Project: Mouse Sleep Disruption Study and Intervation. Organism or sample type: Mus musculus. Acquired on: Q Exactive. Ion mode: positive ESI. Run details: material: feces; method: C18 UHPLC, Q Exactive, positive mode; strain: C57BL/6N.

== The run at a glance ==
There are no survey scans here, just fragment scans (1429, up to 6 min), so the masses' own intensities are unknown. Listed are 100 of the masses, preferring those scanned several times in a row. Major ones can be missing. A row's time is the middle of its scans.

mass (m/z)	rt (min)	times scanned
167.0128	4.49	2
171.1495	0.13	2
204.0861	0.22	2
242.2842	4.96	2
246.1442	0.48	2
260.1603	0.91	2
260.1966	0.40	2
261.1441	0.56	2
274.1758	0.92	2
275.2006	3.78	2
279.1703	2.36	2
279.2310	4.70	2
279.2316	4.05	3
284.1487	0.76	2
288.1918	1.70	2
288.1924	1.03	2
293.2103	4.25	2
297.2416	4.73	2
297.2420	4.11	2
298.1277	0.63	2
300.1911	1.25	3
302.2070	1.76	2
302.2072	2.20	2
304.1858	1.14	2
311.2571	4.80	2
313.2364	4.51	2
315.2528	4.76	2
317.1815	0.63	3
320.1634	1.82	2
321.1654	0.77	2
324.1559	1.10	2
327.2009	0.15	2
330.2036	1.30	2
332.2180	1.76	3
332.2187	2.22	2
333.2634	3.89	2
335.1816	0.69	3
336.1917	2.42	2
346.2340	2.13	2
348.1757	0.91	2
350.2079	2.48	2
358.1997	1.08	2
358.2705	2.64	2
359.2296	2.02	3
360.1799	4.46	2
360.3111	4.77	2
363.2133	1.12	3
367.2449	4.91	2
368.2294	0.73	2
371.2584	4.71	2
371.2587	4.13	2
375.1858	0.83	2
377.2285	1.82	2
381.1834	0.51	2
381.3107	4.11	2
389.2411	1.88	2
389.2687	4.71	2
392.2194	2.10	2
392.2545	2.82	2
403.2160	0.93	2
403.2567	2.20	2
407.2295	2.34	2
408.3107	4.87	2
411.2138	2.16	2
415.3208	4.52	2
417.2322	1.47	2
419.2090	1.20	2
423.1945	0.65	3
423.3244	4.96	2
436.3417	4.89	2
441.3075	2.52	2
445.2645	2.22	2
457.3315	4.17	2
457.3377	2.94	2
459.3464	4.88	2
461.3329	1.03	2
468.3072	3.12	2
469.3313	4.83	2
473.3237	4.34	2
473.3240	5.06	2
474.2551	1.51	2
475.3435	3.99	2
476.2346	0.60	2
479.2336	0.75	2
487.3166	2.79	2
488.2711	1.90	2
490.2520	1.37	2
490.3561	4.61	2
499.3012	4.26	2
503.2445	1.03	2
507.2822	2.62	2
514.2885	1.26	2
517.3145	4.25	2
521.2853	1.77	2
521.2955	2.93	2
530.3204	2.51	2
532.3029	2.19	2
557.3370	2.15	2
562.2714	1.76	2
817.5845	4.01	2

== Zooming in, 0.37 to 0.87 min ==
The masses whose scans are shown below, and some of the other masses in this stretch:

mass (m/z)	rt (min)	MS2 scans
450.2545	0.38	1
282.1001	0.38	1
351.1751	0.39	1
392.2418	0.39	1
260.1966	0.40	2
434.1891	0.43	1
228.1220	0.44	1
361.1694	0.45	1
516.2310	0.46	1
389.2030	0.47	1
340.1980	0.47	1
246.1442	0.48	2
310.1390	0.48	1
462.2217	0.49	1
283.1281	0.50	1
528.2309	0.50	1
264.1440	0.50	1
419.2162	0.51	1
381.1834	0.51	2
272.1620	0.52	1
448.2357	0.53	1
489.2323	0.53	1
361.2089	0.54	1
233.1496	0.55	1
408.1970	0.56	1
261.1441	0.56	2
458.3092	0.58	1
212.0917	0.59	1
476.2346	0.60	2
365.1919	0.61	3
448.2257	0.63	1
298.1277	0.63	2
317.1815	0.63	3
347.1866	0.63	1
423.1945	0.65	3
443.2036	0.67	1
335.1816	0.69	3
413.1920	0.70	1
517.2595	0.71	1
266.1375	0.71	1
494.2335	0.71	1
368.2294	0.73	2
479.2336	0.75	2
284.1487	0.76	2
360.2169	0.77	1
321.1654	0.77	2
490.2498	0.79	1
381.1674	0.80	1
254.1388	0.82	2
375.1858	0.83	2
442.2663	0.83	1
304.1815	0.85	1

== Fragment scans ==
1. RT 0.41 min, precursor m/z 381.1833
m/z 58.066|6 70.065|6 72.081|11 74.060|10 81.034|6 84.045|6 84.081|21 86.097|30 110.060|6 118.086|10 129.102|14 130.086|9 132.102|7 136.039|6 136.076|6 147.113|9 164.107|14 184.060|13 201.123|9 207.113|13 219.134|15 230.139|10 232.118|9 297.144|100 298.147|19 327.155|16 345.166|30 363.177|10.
Fragments with one fitting formula: 147.113 C6H15N2O2+, 118.086 C5H12NO2+, 86.097 C5H12N+, 84.081 C5H10N+, 84.045 C4H6NO+, 81.034 C5H5O+, 74.060 C3H8NO+, 72.081 C4H10N+, 70.065 C4H8N+, 58.066 C3H8N+.

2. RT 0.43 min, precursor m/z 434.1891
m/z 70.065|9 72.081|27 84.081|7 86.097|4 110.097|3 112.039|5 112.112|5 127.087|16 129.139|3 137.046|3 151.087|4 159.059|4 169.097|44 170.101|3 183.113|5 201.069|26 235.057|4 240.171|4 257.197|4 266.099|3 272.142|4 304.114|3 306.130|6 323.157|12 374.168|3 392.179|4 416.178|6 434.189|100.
Likely formula C17H31N5O4S2 ([M+H]+, ion C17H32N5O4S2+).
Peaks: m/z 434.189 precursor | m/z 416.178 C17H30N5O3S2+ loss of H2O | m/z 392.179 C15H30N5O3S2+ loss of C2H2O | m/z 374.168 C15H28N5O2S2+ loss of C2H4O2 | m/z 323.157 C12H27N4O2S2+ | m/z 306.130 C12H24N3O2S2+ | m/z 304.114 C12H22N3O2S2+ | m/z 272.142 C12H22N3O2S+ | m/z 266.099 C9H20N3O2S2+ | m/z 257.197 C12H25N4O2+ | m/z 240.171 C12H22N3O2+ | m/z 183.113 C9H15N2O2+ | m/z 169.097 C8H13N2O2+ | m/z 159.059 C6H11N2OS+ | m/z 151.087 C8H11N2O+ | m/z 129.139 C7H17N2+ | m/z 127.087 C6H11N2O+ | m/z 112.112 C7H14N+ | m/z 112.039 C5H6NO2+ | m/z 110.097 C7H12N+ | m/z 86.097 C5H12N+ | m/z 84.081 C5H10N+ | m/z 72.081 C4H10N+ | m/z 70.065 C4H8N+

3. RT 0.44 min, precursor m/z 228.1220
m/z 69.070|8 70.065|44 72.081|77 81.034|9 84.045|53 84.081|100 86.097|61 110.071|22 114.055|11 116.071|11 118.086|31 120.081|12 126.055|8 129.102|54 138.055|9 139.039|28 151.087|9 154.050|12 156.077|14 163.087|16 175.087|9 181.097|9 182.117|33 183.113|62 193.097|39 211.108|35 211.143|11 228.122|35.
Tentative composition C11H18NO4+.
Peaks: m/z 228.122 precursor | m/z 182.117 C10H16NO2+ loss of CH2O2 | m/z 154.050 C7H8NO3+ loss of C4H10O | m/z 139.039 C7H7O3+ loss of C4H11NO | m/z 138.055 C7H8NO2+ loss of C4H10O2 | m/z 126.055 C6H8NO2+ | m/z 118.086 C5H12NO2+ | m/z 116.071 C5H10NO2+ | m/z 114.055 C5H8NO2+ | m/z 86.097 C5H12N+ | m/z 84.081 C5H10N+ | m/z 84.045 C4H6NO+ | m/z 81.034 C5H5O+ | m/z 72.081 C4H10N+ | m/z 70.065 C4H8N+ | m/z 69.070 C5H9+

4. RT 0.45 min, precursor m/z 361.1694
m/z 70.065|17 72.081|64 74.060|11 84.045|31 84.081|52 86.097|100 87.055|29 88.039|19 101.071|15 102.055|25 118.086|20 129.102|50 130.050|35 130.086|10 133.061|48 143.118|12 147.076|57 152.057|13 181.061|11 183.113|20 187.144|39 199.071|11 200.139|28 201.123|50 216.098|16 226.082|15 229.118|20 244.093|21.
Likely formula C14H24N4O7 ([M+H]+, ion C14H25N4O7+).
Peaks: m/z 244.093 C9H14N3O5+ | m/z 229.118 C10H17N2O4+ | m/z 226.082 C9H12N3O4+ | m/z 216.098 C8H14N3O4+ | m/z 201.123 C9H17N2O3+ | m/z 200.139 C9H18N3O2+ | m/z 199.071 C8H11N2O4+ | m/z 187.144 C9H19N2O2+ | m/z 183.113 C9H15N2O2+ | m/z 181.061 C8H9N2O3+ | m/z 147.076 C5H11N2O3+ | m/z 143.118 C7H15N2O+ | m/z 133.061 C4H9N2O3+ | m/z 130.086 C6H12NO2+ | m/z 130.050 C5H8NO3+ | m/z 118.086 C5H12NO2+ | m/z 102.055 C4H8NO2+ | m/z 101.071 C4H9N2O+ | m/z 88.039 C3H6NO2+ | m/z 87.055 C3H7N2O+ | m/z 86.097 C5H12N+ | m/z 84.081 C5H10N+ | m/z 84.045 C4H6NO+ | m/z 74.060 C3H8NO+ | m/z 72.081 C4H10N+ | m/z 70.065 C4H8N+
Chance of each structure for C14H24N4O7 [M+H]+: 0.09 Glu-Val-Asn, CC(C)C(NC(=O)C(N)CCC(=O)O)C(=O)NC(CC(N)=O)C(=O)O | 0.03 Glu-Asn-Val, CC(C)C(NC(=O)C(CC(N)=O)NC(=O)C(N)CCC(=O)O)C(=O)O | 0.88 none of these

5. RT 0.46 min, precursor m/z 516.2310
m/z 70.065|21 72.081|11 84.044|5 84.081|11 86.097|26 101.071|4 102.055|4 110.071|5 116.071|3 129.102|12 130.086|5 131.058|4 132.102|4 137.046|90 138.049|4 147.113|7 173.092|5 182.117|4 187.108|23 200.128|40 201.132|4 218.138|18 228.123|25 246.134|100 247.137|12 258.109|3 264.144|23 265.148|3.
Fragments with one fitting formula: 173.092 C7H13N2O3+, 147.113 C6H15N2O2+, 86.097 C5H12N+, 84.081 C5H10N+, 72.081 C4H10N+, 70.065 C4H8N+.

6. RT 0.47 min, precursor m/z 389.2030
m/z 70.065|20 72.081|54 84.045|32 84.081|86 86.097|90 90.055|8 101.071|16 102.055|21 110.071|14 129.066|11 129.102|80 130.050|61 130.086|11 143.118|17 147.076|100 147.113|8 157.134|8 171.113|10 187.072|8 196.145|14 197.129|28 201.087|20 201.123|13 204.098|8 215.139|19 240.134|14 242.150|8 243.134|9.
[M+H]+ of C16H28N4O7; a weak lead is Gln-Leu-Glu, CC(C)CC(NC(=O)C(N)CCC(N)=O)C(=O)NC(CCC(=O)O)C(=O)O or something close to it. This scan alone may not settle the call.
Peaks: m/z 243.134 C11H19N2O4+ | m/z 242.150 C11H20N3O3+ | m/z 240.134 C11H18N3O3+ | m/z 215.139 C10H19N2O3+ | m/z 204.098 C7H14N3O4+ | m/z 201.123 C9H17N2O3+ | m/z 201.087 C8H13N2O4+ | m/z 197.129 C10H17N2O2+ | m/z 196.145 C10H18N3O+ | m/z 187.072 C7H11N2O4+ | m/z 171.113 C8H15N2O2+ | m/z 157.134 C8H17N2O+ | m/z 147.113 C6H15N2O2+ | m/z 147.076 C5H11N2O3+ | m/z 143.118 C7H15N2O+ | m/z 130.086 C6H12NO2+ | m/z 130.050 C5H8NO3+ | m/z 129.066 C5H9N2O2+ | m/z 110.071 C5H8N3+ | m/z 102.055 C4H8NO2+ | m/z 101.071 C4H9N2O+ | m/z 90.055 C3H8NO2+ | m/z 86.097 C5H12N+ | m/z 84.081 C5H10N+ | m/z 84.045 C4H6NO+ | m/z 72.081 C4H10N+ | m/z 70.065 C4H8N+
Chance of each structure for C16H28N4O7 [M+H]+: 0.37 Gln-Leu-Glu, CC(C)CC(NC(=O)C(N)CCC(N)=O)C(=O)NC(CCC(=O)O)C(=O)O | 0.04 Gln-Ile-Glu, CCC(C)C(NC(=O)C(N)CCC(N)=O)C(=O)NC(CCC(=O)O)C(=O)O | 0.59 none of these

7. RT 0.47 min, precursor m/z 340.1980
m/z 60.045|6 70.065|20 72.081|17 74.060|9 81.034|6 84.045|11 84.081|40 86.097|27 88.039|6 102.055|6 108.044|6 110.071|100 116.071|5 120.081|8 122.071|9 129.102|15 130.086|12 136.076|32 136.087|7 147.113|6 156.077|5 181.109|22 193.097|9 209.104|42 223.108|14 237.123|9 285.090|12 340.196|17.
Likely formula C15H25N5O4 ([M+H]+, ion C15H26N5O4+).
Peaks: m/z 340.196 precursor | m/z 237.123 C12H17N2O3+ | m/z 223.108 C11H15N2O3+ | m/z 209.104 C9H13N4O2+ | m/z 193.097 C10H13N2O2+ | m/z 181.109 C8H13N4O+ | m/z 156.077 C6H10N3O2+ | m/z 147.113 C6H15N2O2+ | m/z 136.087 C7H10N3+ | m/z 136.076 C8H10NO+ | m/z 130.086 C6H12NO2+ | m/z 122.071 C6H8N3+ | m/z 116.071 C5H10NO2+ | m/z 110.071 C5H8N3+ | m/z 108.044 C6H6NO+ | m/z 102.055 C4H8NO2+ | m/z 88.039 C3H6NO2+ | m/z 86.097 C5H12N+ | m/z 84.081 C5H10N+ | m/z 84.045 C4H6NO+ | m/z 81.034 C5H5O+ | m/z 74.060 C3H8NO+ | m/z 72.081 C4H10N+ | m/z 70.065 C4H8N+ | m/z 60.045 C2H6NO+
Chance of each structure for C15H25N5O4 [M+H]+: 0.09 CCC(C)C(NC(=O)C(Cc1cnc[nH]1)NC(=O)C(C)N)C(=O)O | 0.04 CC(C)CC(NC(=O)C(Cc1cnc[nH]1)NC(=O)C(C)N)C(=O)O | 0.87 none of these

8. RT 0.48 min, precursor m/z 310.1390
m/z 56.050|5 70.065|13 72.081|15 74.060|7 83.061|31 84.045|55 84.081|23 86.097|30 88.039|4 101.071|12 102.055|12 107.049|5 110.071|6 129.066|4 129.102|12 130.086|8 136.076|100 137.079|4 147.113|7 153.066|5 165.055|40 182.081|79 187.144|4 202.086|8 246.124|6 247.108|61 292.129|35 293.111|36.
[M+H]+ of C14H19N3O5; a weak lead is Gln-Tyr, NC(=O)CCC(N)C(=O)NC(Cc1ccc(O)cc1)C(=O)O or something close to it. Class: Carboxylic acids and derivatives.
Peaks: m/z 292.129 C14H18N3O4+ loss of H2O | m/z 247.108 C13H15N2O3+ loss of CH5NO2 | m/z 246.124 C13H16N3O2+ loss of CH2O2 + H2O | m/z 202.086 C12H12NO2+ | m/z 182.081 C9H12NO3+ | m/z 165.055 C9H9O3+ | m/z 153.066 C7H9N2O2+ | m/z 147.113 C6H15N2O2+ | m/z 136.076 C8H10NO+ | m/z 130.086 C6H12NO2+ | m/z 129.066 C5H9N2O2+ | m/z 110.071 C5H8N3+ | m/z 107.049 C7H7O+ | m/z 102.055 C4H8NO2+ | m/z 101.071 C4H9N2O+ | m/z 86.097 C5H12N+ | m/z 84.081 C5H10N+ | m/z 84.045 C4H6NO+ | m/z 83.061 C4H7N2+ | m/z 74.060 C3H8NO+ | m/z 72.081 C4H10N+ | m/z 70.065 C4H8N+ | m/z 56.050 C3H6N+

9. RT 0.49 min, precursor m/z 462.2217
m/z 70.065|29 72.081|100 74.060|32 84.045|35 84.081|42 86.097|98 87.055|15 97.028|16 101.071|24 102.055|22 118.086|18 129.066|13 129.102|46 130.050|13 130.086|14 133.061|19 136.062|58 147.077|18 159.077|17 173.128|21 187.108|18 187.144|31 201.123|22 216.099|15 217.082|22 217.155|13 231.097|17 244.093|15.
Likely formula C18H31N5O9 ([M+H]+, ion C18H32N5O9+).
Peaks: m/z 244.093 C9H14N3O5+ | m/z 231.097 C9H15N2O5+ | m/z 217.155 C10H21N2O3+ | m/z 217.082 C8H13N2O5+ | m/z 216.099 C8H14N3O4+ | m/z 201.123 C9H17N2O3+ | m/z 187.144 C9H19N2O2+ | m/z 187.108 C8H15N2O3+ | m/z 173.128 C8H17N2O2+ | m/z 159.077 C6H11N2O3+ | m/z 147.077 C5H11N2O3+ | m/z 136.062 C5H6N5+ | m/z 133.061 C4H9N2O3+ | m/z 130.086 C6H12NO2+ | m/z 130.050 C5H8NO3+ | m/z 129.066 C5H9N2O2+ | m/z 118.086 C5H12NO2+ | m/z 102.055 C4H8NO2+ | m/z 101.071 C4H9N2O+ | m/z 97.028 C5H5O2+ | m/z 87.055 C3H7N2O+ | m/z 86.097 C5H12N+ | m/z 84.081 C5H10N+ | m/z 84.045 C4H6NO+ | m/z 74.060 C3H8NO+ | m/z 72.081 C4H10N+ | m/z 70.065 C4H8N+

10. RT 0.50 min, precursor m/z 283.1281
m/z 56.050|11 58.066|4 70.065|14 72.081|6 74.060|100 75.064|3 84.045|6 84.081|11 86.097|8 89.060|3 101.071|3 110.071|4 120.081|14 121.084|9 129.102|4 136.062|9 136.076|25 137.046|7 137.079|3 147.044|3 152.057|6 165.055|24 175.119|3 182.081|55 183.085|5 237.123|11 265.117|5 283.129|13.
Likely Thr-Tyr, CC(O)C(N)C(=O)NC(Cc1ccc(O)cc1)C(=O)O or a close isomer (C13H18N2O5, [M+H]+). Class: Carboxylic acids and derivatives.
Peaks: m/z 283.129 precursor | m/z 237.123 C12H17N2O3+ loss of CH2O2 | m/z 182.081 C9H12NO3+ | m/z 165.055 C9H9O3+ | m/z 136.076 C8H10NO+ | m/z 86.097 C5H12N+ | m/z 84.081 C5H10N+ | m/z 84.045 C4H6NO+ | m/z 74.060 C3H8NO+ | m/z 72.081 C4H10N+ | m/z 70.065 C4H8N+ | m/z 56.050 C3H6N+

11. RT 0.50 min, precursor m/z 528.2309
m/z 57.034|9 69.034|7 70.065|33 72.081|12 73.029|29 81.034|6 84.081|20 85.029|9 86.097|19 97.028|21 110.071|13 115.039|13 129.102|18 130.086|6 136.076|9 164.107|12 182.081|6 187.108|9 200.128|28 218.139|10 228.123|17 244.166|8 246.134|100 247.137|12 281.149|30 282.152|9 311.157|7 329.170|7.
Tentative composition C21H38NO14+.
Peaks: m/z 246.134 C11H20NO5+ | m/z 228.123 C11H18NO4+ | m/z 218.139 C10H20NO4+ | m/z 200.128 C10H18NO3+ | m/z 182.081 C9H12NO3+ | m/z 164.107 C10H14NO+ | m/z 136.076 C8H10NO+ | m/z 130.086 C6H12NO2+ | m/z 115.039 C5H7O3+ | m/z 97.028 C5H5O2+ | m/z 86.097 C5H12N+ | m/z 85.029 C4H5O2+ | m/z 84.081 C5H10N+ | m/z 81.034 C5H5O+ | m/z 73.029 C3H5O2+ | m/z 72.081 C4H10N+ | m/z 70.065 C4H8N+ | m/z 69.034 C4H5O+ | m/z 57.034 C3H5O+

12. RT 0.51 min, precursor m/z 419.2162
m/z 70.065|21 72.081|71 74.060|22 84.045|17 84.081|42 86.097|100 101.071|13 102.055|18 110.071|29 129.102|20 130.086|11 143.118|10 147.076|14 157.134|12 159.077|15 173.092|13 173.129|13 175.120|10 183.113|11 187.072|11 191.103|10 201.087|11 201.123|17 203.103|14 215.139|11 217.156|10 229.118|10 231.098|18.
Likely formula C17H30N4O8 ([M+H]+, ion C17H31N4O8+). This scan alone may not settle the call.
Peaks: m/z 231.098 C9H15N2O5+ | m/z 229.118 C10H17N2O4+ | m/z 217.156 C10H21N2O3+ | m/z 215.139 C10H19N2O3+ | m/z 203.103 C8H15N2O4+ | m/z 201.123 C9H17N2O3+ | m/z 201.087 C8H13N2O4+ | m/z 191.103 C7H15N2O4+ | m/z 187.072 C7H11N2O4+ | m/z 183.113 C9H15N2O2+ | m/z 175.120 C6H15N4O2+ | m/z 173.129 C8H17N2O2+ | m/z 173.092 C7H13N2O3+ | m/z 159.077 C6H11N2O3+ | m/z 157.134 C8H17N2O+ | m/z 147.076 C5H11N2O3+ | m/z 143.118 C7H15N2O+ | m/z 130.086 C6H12NO2+ | m/z 110.071 C5H8N3+ | m/z 102.055 C4H8NO2+ | m/z 101.071 C4H9N2O+ | m/z 86.097 C5H12N+ | m/z 84.081 C5H10N+ | m/z 84.045 C4H6NO+ | m/z 74.060 C3H8NO+ | m/z 72.081 C4H10N+ | m/z 70.065 C4H8N+

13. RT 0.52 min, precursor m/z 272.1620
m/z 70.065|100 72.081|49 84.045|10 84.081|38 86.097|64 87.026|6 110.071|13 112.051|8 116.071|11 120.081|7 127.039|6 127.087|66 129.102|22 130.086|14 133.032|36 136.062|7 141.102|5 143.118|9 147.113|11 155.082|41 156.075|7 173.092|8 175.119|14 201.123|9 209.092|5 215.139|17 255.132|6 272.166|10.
Likely formula C12H21N3O4 ([M+H]+, ion C12H22N3O4+). This scan alone may not settle the call.
Peaks: m/z 215.139 C10H19N2O3+ loss of C2H3NO | m/z 209.092 C10H13N2O3+ | m/z 201.123 C9H17N2O3+ loss of C3H5NO | m/z 173.092 C7H13N2O3+ loss of C5H9NO | m/z 155.082 C7H11N2O2+ | m/z 147.113 C6H15N2O2+ | m/z 143.118 C7H15N2O+ | m/z 141.102 C7H13N2O+ | m/z 130.086 C6H12NO2+ | m/z 127.087 C6H11N2O+ | m/z 127.039 C6H7O3+ | m/z 116.071 C5H10NO2+ | m/z 112.051 C4H6N3O+ | m/z 110.071 C5H8N3+ | m/z 86.097 C5H12N+ | m/z 84.081 C5H10N+ | m/z 84.045 C4H6NO+ | m/z 72.081 C4H10N+ | m/z 70.065 C4H8N+

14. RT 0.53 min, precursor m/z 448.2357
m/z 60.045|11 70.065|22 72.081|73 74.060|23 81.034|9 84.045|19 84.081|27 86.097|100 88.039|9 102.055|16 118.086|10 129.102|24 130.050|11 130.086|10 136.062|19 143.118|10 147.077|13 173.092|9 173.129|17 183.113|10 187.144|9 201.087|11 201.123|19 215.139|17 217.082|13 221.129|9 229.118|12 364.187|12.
Fragments with one fitting formula: 147.077 C5H11N2O3+, 130.050 C5H8NO3+, 118.086 C5H12NO2+, 102.055 C4H8NO2+, 88.039 C3H6NO2+, 86.097 C5H12N+, 84.081 C5H10N+, 84.045 C4H6NO+, 81.034 C5H5O+, 74.060 C3H8NO+, 72.081 C4H10N+, 70.065 C4H8N+, 60.045 C2H6NO+.

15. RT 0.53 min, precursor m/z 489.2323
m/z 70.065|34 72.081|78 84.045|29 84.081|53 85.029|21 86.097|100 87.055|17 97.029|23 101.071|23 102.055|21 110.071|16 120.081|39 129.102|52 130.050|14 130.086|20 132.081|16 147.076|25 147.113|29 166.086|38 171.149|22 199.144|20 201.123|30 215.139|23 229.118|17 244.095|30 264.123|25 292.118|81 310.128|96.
Fragments with one fitting formula: 147.113 C6H15N2O2+, 147.076 C5H11N2O3+, 132.081 C9H10N+, 130.050 C5H8NO3+, 102.055 C4H8NO2+, 101.071 C4H9N2O+, 87.055 C3H7N2O+, 86.097 C5H12N+, 85.029 C4H5O2+, 84.081 C5H10N+, 84.045 C4H6NO+, 72.081 C4H10N+, 70.065 C4H8N+.

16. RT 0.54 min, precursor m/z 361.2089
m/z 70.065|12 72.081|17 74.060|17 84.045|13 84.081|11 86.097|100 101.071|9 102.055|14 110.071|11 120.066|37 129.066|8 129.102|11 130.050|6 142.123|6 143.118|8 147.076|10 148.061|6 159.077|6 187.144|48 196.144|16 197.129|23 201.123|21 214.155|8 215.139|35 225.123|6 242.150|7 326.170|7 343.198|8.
[M+H]+ of C15H28N4O6; a weak lead is Leu-Gln-Thr, CC(C)CC(N)C(=O)NC(CCC(N)=O)C(=O)NC(C(=O)O)C(C)O or something close to it.
Peaks: m/z 343.198 C15H27N4O5+ loss of H2O | m/z 326.170 C15H24N3O5+ loss of H2O + NH3 | m/z 242.150 C11H20N3O3+ | m/z 225.123 C11H17N2O3+ | m/z 215.139 C10H19N2O3+ | m/z 214.155 C10H20N3O2+ | m/z 201.123 C9H17N2O3+ | m/z 197.129 C10H17N2O2+ | m/z 196.144 C10H18N3O+ | m/z 187.144 C9H19N2O2+ | m/z 159.077 C6H11N2O3+ | m/z 148.061 C5H10NO4+ | m/z 147.076 C5H11N2O3+ | m/z 143.118 C7H15N2O+ | m/z 142.123 C8H16NO+ | m/z 130.050 C5H8NO3+ | m/z 129.066 C5H9N2O2+ | m/z 110.071 C5H8N3+ | m/z 102.055 C4H8NO2+ | m/z 101.071 C4H9N2O+ | m/z 86.097 C5H12N+ | m/z 84.081 C5H10N+ | m/z 84.045 C4H6NO+ | m/z 74.060 C3H8NO+ | m/z 72.081 C4H10N+ | m/z 70.065 C4H8N+
Chance of each structure for C15H28N4O6 [M+H]+: 0.33 Leu-Gln-Thr, CC(C)CC(N)C(=O)NC(CCC(N)=O)C(=O)NC(C(=O)O)C(C)O | 0.05 Leu-Thr-Gln, CC(C)CC(N)C(=O)NC(C(=O)NC(CCC(N)=O)C(=O)O)C(C)O | 0.05 Ile-Gln-Thr, CCC(C)C(N)C(=O)NC(CCC(N)=O)C(=O)NC(C(=O)O)C(C)O | 0.57 none of these

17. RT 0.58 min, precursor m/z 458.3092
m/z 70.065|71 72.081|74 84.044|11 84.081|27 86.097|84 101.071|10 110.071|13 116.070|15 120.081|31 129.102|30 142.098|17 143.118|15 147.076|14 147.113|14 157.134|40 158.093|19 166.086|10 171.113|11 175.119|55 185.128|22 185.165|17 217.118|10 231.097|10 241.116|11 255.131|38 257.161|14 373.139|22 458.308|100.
Likely formula C20H39N7O5 ([M+H]+, ion C20H40N7O5+). This scan alone may not settle the call.
Peaks: m/z 458.308 precursor | m/z 257.161 C11H21N4O3+ | m/z 241.116 C9H15N5O3+• | m/z 231.097 C9H15N2O5+ | m/z 217.118 C9H17N2O4+ | m/z 185.165 C10H21N2O+ | m/z 185.128 C9H17N2O2+ | m/z 175.119 C6H15N4O2+ | m/z 171.113 C8H15N2O2+ | m/z 166.086 C9H12NO2+ | m/z 158.093 C6H12N3O2+ | m/z 157.134 C8H17N2O+ | m/z 147.113 C6H15N2O2+ | m/z 147.076 C5H11N2O3+ | m/z 143.118 C7H15N2O+ | m/z 142.098 C6H12N3O+ | m/z 116.070 C5H10NO2+ | m/z 110.071 C5H8N3+ | m/z 101.071 C4H9N2O+ | m/z 86.097 C5H12N+ | m/z 84.081 C5H10N+ | m/z 84.044 C4H6NO+ | m/z 72.081 C4H10N+ | m/z 70.065 C4H8N+

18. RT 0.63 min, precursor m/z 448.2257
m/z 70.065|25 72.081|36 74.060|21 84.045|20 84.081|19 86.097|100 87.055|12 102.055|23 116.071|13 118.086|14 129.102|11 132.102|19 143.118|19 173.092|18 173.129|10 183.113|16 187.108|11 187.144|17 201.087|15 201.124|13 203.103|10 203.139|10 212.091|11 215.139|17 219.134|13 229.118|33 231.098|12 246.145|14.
Formula candidates: C23H34N3O4S+, score 0.18. Fragments with one fitting formula: 118.086 C5H12NO2+, 116.071 C5H10NO2+, 102.055 C4H8NO2+, 87.055 C3H7N2O+, 86.097 C5H12N+, 84.081 C5H10N+, 84.045 C4H6NO+, 74.060 C3H8NO+, 72.081 C4H10N+, 70.065 C4H8N+.

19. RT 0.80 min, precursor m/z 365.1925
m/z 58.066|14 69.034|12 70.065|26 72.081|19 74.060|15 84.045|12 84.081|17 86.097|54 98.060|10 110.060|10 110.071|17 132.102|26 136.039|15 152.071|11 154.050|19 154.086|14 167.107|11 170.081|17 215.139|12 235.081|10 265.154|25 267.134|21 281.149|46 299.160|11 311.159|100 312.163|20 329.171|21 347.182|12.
Likely formula C15H28N2O8 ([M+H]+, ion C15H29N2O8+).
Peaks: m/z 347.182 C15H27N2O7+ loss of H2O | m/z 329.171 C15H25N2O6+ loss of 2 H2O | m/z 311.159 C15H23N2O5+ loss of 3 H2O | m/z 299.160 C14H23N2O5+ | m/z 281.149 C14H21N2O4+ | m/z 267.134 C13H19N2O4+ | m/z 265.154 C14H21N2O3+ | m/z 235.081 C9H15O7+ | m/z 215.139 C10H19N2O3+ | m/z 170.081 C8H12NO3+ | m/z 167.107 C10H15O2+ | m/z 154.086 C8H12NO2+ | m/z 154.050 C7H8NO3+ | m/z 152.071 C8H10NO2+ | m/z 136.039 C7H6NO2+ | m/z 132.102 C6H14NO2+ | m/z 110.060 C6H8NO+ | m/z 98.060 C5H8NO+ | m/z 86.097 C5H12N+ | m/z 84.081 C5H10N+ | m/z 84.045 C4H6NO+ | m/z 74.060 C3H8NO+ | m/z 72.081 C4H10N+ | m/z 70.065 C4H8N+ | m/z 69.034 C4H5O+ | m/z 58.066 C3H8N+

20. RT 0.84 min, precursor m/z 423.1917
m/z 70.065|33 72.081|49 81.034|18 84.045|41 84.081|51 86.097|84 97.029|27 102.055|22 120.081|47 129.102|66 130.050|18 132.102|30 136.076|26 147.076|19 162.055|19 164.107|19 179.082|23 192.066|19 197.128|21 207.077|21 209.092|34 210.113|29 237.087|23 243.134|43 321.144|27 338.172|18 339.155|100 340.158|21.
Fragments with one fitting formula: 147.076 C5H11N2O3+, 130.050 C5H8NO3+, 102.055 C4H8NO2+, 86.097 C5H12N+, 84.081 C5H10N+, 84.045 C4H6NO+, 81.034 C5H5O+, 72.081 C4H10N+, 70.065 C4H8N+.

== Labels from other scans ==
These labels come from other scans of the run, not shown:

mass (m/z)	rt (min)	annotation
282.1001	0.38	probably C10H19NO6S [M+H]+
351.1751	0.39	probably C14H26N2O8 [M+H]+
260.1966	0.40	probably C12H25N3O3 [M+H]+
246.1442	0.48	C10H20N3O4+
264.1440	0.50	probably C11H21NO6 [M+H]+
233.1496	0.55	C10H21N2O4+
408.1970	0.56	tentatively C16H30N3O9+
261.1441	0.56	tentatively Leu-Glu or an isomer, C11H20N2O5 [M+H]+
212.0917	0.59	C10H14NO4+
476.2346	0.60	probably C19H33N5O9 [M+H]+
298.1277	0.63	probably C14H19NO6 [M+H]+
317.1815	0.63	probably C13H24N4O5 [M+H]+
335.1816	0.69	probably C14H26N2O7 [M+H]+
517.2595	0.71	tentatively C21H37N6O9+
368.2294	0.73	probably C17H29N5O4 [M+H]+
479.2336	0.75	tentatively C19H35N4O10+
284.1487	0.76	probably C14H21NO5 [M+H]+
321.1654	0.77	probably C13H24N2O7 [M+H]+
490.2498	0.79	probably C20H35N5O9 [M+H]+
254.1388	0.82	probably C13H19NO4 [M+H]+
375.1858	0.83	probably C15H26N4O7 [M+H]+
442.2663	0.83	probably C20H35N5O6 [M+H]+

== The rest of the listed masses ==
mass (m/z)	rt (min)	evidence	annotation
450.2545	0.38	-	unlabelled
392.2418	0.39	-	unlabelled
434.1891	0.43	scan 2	probably C17H31N5O4S2 [M+H]+
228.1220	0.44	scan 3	tentatively C11H18NO4+
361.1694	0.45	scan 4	probably C14H24N4O7 [M+H]+
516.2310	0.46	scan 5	unlabelled
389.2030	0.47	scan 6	tentatively Gln-Leu-Glu or an isomer, C16H28N4O7 [M+H]+
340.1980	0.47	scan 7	probably C15H25N5O4 [M+H]+
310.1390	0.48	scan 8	tentatively Gln-Tyr or an isomer, C14H19N3O5 [M+H]+
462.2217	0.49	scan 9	probably C18H31N5O9 [M+H]+
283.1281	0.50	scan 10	likely Thr-Tyr or an isomer, C13H18N2O5 [M+H]+
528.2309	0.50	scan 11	tentatively C21H38NO14+
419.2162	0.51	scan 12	probably C17H30N4O8 [M+H]+
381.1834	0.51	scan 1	unlabelled
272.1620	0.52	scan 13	probably C12H21N3O4 [M+H]+
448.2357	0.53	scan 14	unlabelled
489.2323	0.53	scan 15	unlabelled
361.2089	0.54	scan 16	tentatively Leu-Gln-Thr or an isomer, C15H28N4O6 [M+H]+
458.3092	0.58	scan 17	probably C20H39N7O5 [M+H]+
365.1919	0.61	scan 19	probably C15H28N2O8 [M+H]+
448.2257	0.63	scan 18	unlabelled
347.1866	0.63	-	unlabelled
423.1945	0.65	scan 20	unlabelled
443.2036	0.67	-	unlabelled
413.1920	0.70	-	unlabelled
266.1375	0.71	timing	probably [M+H-H2O]+ of the molecule that gives 284.1487 (C14H21NO5)
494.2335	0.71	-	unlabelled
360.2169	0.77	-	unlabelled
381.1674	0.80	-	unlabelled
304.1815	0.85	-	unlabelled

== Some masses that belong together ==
- At 0.76 min, 2 masses probably come from one molecule, C14H21NO5: 284.1487 [M+H]+ and 266.1375 [M+H-H2O]+.